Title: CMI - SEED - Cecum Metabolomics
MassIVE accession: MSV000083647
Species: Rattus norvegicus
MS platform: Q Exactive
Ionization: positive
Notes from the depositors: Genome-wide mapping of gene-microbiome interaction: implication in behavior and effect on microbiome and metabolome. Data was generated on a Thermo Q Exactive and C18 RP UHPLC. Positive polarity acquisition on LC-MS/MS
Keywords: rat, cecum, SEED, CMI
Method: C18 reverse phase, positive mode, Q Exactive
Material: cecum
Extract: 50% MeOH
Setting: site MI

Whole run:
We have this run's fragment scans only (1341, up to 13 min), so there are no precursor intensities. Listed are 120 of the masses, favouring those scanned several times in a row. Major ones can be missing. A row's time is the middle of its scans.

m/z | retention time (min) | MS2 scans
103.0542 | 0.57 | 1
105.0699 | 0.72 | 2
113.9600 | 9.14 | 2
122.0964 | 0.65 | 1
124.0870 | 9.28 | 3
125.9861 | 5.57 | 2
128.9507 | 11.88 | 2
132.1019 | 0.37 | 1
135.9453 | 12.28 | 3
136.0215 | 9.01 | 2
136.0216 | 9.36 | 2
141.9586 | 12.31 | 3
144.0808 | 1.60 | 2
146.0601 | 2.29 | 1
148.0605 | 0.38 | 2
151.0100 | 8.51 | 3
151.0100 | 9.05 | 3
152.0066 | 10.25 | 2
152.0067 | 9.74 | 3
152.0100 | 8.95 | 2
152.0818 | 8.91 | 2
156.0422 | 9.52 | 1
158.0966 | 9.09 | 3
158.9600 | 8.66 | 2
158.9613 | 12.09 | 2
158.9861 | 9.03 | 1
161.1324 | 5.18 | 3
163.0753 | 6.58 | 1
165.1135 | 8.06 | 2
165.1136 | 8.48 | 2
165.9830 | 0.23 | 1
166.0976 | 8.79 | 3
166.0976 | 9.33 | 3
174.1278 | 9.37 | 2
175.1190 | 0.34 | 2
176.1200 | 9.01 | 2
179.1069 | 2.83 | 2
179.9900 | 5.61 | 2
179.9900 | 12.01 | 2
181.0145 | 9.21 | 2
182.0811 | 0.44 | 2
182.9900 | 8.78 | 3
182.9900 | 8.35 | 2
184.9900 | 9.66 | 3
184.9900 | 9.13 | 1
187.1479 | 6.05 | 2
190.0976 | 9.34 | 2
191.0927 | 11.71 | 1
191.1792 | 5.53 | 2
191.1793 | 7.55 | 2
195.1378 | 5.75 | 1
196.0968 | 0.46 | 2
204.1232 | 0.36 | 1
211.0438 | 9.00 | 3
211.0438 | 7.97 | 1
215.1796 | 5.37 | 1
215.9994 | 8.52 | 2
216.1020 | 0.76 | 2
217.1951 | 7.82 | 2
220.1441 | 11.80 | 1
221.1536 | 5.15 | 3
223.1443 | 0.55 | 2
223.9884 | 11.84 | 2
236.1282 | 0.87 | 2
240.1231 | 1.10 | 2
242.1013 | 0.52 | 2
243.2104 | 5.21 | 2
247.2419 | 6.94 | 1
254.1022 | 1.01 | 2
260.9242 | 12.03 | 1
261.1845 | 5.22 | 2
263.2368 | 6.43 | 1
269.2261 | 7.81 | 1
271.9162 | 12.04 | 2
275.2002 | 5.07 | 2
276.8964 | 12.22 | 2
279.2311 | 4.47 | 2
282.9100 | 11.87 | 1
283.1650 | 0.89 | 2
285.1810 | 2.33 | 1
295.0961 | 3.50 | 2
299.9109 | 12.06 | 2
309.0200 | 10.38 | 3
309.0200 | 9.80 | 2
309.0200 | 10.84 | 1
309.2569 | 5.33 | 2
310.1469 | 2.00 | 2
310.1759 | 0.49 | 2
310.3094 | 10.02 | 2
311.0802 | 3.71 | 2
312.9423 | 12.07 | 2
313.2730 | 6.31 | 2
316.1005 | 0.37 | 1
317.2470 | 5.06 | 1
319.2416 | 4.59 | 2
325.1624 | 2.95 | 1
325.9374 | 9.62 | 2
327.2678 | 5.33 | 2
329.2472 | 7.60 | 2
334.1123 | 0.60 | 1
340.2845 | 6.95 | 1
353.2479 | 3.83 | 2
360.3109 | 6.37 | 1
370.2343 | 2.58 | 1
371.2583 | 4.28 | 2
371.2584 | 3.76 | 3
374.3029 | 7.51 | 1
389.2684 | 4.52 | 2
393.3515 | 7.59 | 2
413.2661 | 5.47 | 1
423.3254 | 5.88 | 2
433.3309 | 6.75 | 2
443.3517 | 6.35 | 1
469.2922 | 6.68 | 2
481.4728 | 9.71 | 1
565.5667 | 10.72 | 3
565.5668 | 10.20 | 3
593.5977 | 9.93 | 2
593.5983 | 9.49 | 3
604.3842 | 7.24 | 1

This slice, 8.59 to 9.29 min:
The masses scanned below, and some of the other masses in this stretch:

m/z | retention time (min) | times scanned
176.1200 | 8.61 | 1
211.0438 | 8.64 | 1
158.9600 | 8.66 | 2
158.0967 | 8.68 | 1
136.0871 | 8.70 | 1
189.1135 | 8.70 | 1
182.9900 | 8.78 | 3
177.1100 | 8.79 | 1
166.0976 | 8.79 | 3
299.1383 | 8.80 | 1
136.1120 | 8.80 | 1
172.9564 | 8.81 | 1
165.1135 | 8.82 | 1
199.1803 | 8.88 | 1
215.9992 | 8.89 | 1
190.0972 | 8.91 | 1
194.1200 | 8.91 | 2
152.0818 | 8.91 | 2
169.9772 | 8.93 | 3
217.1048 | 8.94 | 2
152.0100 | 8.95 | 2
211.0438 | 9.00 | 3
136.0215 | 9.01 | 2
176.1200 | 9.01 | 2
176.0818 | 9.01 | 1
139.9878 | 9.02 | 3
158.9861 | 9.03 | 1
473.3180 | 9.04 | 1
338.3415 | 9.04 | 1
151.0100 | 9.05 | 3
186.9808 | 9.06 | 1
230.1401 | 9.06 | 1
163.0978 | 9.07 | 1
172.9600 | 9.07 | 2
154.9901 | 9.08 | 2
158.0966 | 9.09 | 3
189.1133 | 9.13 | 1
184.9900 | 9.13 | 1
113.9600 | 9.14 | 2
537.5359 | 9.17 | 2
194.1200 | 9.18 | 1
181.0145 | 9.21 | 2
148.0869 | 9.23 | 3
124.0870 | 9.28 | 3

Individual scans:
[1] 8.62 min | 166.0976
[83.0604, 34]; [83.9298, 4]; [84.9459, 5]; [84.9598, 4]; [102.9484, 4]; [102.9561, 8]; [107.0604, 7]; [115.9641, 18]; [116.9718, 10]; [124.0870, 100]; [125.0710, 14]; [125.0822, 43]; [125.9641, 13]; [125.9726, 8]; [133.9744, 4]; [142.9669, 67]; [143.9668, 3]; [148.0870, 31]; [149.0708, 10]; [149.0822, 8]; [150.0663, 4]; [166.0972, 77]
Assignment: Likely formula C8H11N3O ([M+H]+, ion C8H12N3O+).
Annotated peaks: 83.0604 = C4H7N2+ (loss of C4H5NO); 107.0604 = C6H7N2+ (loss of C2H5NO); 124.0870 = C6H10N3+ (loss of C2H2O); 125.0710 = C6H9N2O+ (loss of C2H3N); 148.0870 = C8H10N3+ (loss of H2O); 149.0708 = C8H9N2O+ (loss of NH3); 166.0972 = precursor

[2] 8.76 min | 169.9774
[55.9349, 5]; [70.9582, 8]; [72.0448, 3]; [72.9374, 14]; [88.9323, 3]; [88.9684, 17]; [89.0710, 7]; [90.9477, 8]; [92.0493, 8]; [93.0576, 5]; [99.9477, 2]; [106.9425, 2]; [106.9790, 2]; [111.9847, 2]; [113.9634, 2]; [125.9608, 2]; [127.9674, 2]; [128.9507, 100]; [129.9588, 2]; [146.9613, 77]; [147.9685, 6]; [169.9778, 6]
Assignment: Likely inorganic or metal-containing ion.

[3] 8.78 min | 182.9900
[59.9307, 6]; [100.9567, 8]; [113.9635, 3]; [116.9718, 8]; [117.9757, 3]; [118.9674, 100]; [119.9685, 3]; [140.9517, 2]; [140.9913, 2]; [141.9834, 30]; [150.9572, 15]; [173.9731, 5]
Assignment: Likely inorganic or metal-containing ion.

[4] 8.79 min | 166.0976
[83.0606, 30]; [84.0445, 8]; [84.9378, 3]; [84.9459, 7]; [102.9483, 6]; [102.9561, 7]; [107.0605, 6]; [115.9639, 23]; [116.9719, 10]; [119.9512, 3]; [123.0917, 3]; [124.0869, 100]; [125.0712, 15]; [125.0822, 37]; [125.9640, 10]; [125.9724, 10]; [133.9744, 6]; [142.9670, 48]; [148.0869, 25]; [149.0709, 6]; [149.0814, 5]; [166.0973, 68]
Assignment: Likely formula C8H11N3O ([M+H]+, ion C8H12N3O+).
Annotated peaks: 83.0606 = C4H7N2+ (loss of C4H5NO); 84.0445 = C4H6NO+ (loss of C4H6N2); 107.0605 = C6H7N2+ (loss of C2H5NO); 124.0869 = C6H10N3+ (loss of C2H2O); 125.0712 = C6H9N2O+ (loss of C2H3N); 148.0869 = C8H10N3+ (loss of H2O); 149.0709 = C8H9N2O+ (loss of NH3); 166.0973 = precursor

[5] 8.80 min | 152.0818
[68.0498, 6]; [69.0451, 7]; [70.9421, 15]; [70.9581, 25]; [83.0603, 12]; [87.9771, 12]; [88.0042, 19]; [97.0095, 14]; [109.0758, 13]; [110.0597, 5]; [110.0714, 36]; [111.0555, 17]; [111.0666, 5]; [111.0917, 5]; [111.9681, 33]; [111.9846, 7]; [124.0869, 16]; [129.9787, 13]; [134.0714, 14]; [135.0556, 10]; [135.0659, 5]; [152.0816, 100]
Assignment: Ion formula probably C7H10N3O+.

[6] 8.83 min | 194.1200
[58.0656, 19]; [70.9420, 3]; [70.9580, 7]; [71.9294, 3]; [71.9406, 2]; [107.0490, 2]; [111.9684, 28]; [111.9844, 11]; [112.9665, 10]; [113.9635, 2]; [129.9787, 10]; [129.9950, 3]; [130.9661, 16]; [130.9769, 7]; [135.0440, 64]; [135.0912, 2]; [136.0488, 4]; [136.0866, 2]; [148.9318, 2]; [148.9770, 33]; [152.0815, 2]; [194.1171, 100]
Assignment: Likely formula C11H15NO2 ([M+H]+, ion C11H16NO2+).

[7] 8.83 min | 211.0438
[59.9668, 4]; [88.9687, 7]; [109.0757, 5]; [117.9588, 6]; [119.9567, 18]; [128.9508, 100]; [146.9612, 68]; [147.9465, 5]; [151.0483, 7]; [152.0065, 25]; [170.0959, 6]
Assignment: Likely inorganic or metal-containing ion.

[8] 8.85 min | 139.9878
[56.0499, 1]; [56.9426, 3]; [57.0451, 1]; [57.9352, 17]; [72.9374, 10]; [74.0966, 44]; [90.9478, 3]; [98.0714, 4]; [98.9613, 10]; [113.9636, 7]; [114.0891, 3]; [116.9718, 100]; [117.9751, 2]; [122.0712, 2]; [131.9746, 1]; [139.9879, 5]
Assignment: Likely inorganic or metal-containing ion.

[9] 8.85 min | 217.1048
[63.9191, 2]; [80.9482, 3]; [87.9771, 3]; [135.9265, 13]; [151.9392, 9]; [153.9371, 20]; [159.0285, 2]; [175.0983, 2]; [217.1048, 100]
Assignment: Likely inorganic or metal-containing ion.

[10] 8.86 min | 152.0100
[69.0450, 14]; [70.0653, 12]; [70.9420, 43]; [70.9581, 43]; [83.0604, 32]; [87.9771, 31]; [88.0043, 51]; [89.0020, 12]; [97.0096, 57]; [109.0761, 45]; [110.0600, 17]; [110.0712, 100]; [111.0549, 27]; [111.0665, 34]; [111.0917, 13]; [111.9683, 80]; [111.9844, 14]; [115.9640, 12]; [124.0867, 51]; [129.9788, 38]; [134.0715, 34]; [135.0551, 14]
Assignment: Unassigned.

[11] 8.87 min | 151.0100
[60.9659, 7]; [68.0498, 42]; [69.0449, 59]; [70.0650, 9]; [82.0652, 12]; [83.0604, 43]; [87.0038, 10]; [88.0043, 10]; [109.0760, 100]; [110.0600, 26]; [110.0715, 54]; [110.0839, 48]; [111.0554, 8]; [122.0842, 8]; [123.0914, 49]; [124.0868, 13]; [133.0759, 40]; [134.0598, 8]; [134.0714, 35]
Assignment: Unknown.

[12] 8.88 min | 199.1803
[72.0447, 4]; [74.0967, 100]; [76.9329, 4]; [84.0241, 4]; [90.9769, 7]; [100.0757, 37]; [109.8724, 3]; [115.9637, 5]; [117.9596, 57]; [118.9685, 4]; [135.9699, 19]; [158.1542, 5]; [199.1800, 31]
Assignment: Likely formula C11H22N2O ([M+H]+, ion C11H23N2O+). Class: Organic carbonic acids and derivatives.
Candidates for C11H22N2O [M+H]+, with the chance of each: 3-cyclohexyl-1,1-diethylurea, CCN(CC)C(=O)NC1CCCCC1, p=0.49; something else, p=0.51
Annotated peaks: 72.0447 = C3H6NO+; 74.0967 = C4H12N+; 100.0757 = C5H10NO+ (loss of C6H13N); 158.1542 = C9H20NO+ (loss of C2H3N); 199.1800 = precursor

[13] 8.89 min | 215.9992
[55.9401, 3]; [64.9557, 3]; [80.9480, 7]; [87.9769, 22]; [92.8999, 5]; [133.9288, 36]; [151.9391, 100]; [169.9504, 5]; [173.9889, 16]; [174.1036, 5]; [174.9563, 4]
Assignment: Likely inorganic or metal-containing ion.

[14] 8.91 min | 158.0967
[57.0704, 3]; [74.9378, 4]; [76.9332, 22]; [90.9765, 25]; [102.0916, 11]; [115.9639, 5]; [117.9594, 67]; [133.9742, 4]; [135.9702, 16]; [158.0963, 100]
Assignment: Likely inorganic or metal-containing ion.

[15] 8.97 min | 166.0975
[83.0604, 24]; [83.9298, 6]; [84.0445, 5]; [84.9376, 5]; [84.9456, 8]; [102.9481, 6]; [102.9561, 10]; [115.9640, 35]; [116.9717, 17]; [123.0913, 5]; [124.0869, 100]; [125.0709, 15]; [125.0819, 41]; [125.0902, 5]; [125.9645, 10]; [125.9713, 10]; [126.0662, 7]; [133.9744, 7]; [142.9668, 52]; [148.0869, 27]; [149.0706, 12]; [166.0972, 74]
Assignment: Likely formula C8H11N3O ([M+H]+, ion C8H12N3O+).
Annotated peaks: 83.0604 = C4H7N2+ (loss of C4H5NO); 84.0445 = C4H6NO+ (loss of C4H6N2); 123.0913 = C7H11N2+ (loss of HNCO); 124.0869 = C6H10N3+ (loss of C2H2O); 125.0709 = C6H9N2O+ (loss of C2H3N); 126.0662 = C5H8N3O+ (loss of C3H4); 148.0869 = C8H10N3+ (loss of H2O); 149.0706 = C8H9N2O+ (loss of NH3); 166.0972 = precursor

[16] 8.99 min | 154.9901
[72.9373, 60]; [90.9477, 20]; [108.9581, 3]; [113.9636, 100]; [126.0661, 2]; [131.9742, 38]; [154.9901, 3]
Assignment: Likely inorganic or metal-containing ion.

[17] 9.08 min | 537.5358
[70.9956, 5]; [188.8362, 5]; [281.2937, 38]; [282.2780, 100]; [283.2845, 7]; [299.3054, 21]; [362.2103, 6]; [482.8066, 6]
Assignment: Composition C34H69N2O2+; not identified further.

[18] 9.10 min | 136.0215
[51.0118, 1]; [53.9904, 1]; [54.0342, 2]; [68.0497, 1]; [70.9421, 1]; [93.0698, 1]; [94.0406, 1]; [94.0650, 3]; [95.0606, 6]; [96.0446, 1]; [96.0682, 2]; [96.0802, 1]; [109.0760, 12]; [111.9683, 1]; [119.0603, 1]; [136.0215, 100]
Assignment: Ion formula probably C7H6NS+.

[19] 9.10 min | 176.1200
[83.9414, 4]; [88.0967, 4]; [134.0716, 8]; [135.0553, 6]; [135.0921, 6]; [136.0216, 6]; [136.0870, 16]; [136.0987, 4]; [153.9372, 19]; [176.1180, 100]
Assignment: Ion formula probably C10H14N3+.

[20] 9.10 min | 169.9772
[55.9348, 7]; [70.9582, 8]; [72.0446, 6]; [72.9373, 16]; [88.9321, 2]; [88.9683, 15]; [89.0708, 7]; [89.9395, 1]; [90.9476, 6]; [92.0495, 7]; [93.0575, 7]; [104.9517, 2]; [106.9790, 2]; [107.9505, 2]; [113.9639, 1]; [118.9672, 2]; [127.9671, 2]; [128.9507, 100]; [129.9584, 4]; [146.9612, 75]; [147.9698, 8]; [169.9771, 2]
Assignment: Likely inorganic or metal-containing ion.

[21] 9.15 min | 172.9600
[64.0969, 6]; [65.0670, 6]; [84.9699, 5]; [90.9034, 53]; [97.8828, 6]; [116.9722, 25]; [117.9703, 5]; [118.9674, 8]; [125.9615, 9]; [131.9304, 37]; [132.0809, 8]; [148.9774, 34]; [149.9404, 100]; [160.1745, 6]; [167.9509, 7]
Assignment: Likely inorganic or metal-containing ion.

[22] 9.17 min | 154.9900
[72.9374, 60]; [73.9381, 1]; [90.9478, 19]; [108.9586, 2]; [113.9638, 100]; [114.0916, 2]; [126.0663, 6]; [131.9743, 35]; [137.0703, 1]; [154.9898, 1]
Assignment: Likely inorganic or metal-containing ion.

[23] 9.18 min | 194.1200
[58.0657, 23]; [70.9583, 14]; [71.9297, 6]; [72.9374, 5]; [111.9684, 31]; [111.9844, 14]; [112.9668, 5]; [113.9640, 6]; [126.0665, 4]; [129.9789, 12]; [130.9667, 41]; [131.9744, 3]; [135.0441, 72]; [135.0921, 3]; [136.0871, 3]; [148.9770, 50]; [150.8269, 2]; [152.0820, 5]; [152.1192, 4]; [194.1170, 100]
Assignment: Likely formula C11H15NO2 ([M+H]+, ion C11H16NO2+).

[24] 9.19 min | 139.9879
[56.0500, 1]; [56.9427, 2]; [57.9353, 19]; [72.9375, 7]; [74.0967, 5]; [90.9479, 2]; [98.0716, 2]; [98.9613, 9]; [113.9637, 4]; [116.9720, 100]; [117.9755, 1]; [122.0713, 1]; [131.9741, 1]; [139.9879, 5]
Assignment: Likely nickel adduct ion: NiC4H6N2+.

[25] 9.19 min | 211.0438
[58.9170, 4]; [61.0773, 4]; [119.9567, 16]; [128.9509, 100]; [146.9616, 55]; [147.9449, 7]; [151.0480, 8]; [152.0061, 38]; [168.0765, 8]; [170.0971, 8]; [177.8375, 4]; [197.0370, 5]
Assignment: Likely inorganic or metal-containing ion.

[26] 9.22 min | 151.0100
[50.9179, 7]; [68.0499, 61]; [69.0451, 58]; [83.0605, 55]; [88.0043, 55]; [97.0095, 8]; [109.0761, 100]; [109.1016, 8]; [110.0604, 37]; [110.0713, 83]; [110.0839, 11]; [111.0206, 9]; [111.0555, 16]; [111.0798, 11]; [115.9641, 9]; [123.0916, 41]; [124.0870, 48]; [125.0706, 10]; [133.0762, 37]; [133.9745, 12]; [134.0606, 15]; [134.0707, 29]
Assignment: No annotation.

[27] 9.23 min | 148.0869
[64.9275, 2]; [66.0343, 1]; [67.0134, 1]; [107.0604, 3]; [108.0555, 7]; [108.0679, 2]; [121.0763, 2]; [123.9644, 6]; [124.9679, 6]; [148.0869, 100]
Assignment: Ion formula probably C8H10N3+.
Annotated peaks: 66.0343 = C4H4N+ (loss of C4H6N2); 107.0604 = C6H7N2+ (loss of C2H3N); 108.0555 = C5H6N3+ (loss of C3H4); 108.0679 = C6H8N2+•; 121.0763 = C7H9N2+ (loss of HCN); 148.0869 = precursor

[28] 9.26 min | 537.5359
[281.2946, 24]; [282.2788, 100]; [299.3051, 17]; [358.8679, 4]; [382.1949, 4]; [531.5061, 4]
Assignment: [M+H]+ of C34H68N2O2; probably N-[2-(hexadecanoylamino)ethyl]hexadecanamide, CCCCCCCCCCCCCCCC(=O)NCCNC(=O)CCCCCCCCCCCCCCC or a near isomer. Class: Fatty Acyls.
Annotated peaks: 281.2946 = C18H37N2+; 282.2788 = C18H36NO+; 299.3051 = C18H39N2O+

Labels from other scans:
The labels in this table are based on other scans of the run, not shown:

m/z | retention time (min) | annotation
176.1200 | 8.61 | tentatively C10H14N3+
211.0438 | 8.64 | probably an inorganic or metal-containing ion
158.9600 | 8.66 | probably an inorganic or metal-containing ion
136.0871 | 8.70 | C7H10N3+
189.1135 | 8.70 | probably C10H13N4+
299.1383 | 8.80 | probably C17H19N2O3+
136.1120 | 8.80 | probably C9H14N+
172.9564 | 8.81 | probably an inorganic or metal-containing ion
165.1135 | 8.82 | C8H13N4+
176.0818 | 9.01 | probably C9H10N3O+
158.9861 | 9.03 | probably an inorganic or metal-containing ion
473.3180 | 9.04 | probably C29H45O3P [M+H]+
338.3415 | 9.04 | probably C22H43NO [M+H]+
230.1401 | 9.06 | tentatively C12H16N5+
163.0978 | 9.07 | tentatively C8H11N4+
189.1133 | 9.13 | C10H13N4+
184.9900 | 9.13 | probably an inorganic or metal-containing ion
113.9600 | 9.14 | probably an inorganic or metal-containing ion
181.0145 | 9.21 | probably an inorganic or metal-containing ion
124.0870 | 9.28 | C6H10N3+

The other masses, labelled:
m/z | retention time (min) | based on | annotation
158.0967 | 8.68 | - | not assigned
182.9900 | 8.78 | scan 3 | probably an inorganic or metal-containing ion
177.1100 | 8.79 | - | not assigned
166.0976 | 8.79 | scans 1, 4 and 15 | probably C8H11N3O [M+H]+
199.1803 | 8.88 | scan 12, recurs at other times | probably C11H22N2O [M+H]+ (perhaps background, or a peak's tail)
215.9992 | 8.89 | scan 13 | probably an inorganic or metal-containing ion
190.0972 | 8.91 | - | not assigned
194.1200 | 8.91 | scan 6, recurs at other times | probably C11H15NO2 [M+H]+ (perhaps background, or a peak's tail)
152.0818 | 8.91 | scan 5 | tentatively C7H10N3O+
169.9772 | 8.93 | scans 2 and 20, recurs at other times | probably an inorganic or metal-containing ion (perhaps background, or a peak's tail)
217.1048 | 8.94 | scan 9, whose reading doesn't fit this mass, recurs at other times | not assigned (perhaps background, or a peak's tail)
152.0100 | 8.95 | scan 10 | not assigned
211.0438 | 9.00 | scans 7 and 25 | probably an inorganic or metal-containing ion
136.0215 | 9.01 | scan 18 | tentatively C7H6NS+
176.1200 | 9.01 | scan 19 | tentatively C10H14N3+
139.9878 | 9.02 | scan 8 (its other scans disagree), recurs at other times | probably an inorganic or metal-containing ion (perhaps background, or a peak's tail)
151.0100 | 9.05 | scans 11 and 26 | not assigned
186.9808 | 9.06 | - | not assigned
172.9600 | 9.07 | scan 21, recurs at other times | probably an inorganic or metal-containing ion (perhaps background, or a peak's tail)
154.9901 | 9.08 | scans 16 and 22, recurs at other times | probably an inorganic or metal-containing ion (perhaps background, or a peak's tail)
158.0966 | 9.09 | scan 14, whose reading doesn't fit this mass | not assigned
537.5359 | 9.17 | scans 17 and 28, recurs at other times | likely N-[2-(hexadecanoylamino)ethyl]hexadecanamide or an isomer, C34H68N2O2 [M+H]+, usually a lab contaminant (perhaps background, or a peak's tail)
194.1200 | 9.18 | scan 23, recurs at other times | probably C11H15NO2 [M+H]+ (perhaps background, or a peak's tail)
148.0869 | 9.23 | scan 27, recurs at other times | tentatively C8H10N3+ (perhaps background, or a peak's tail)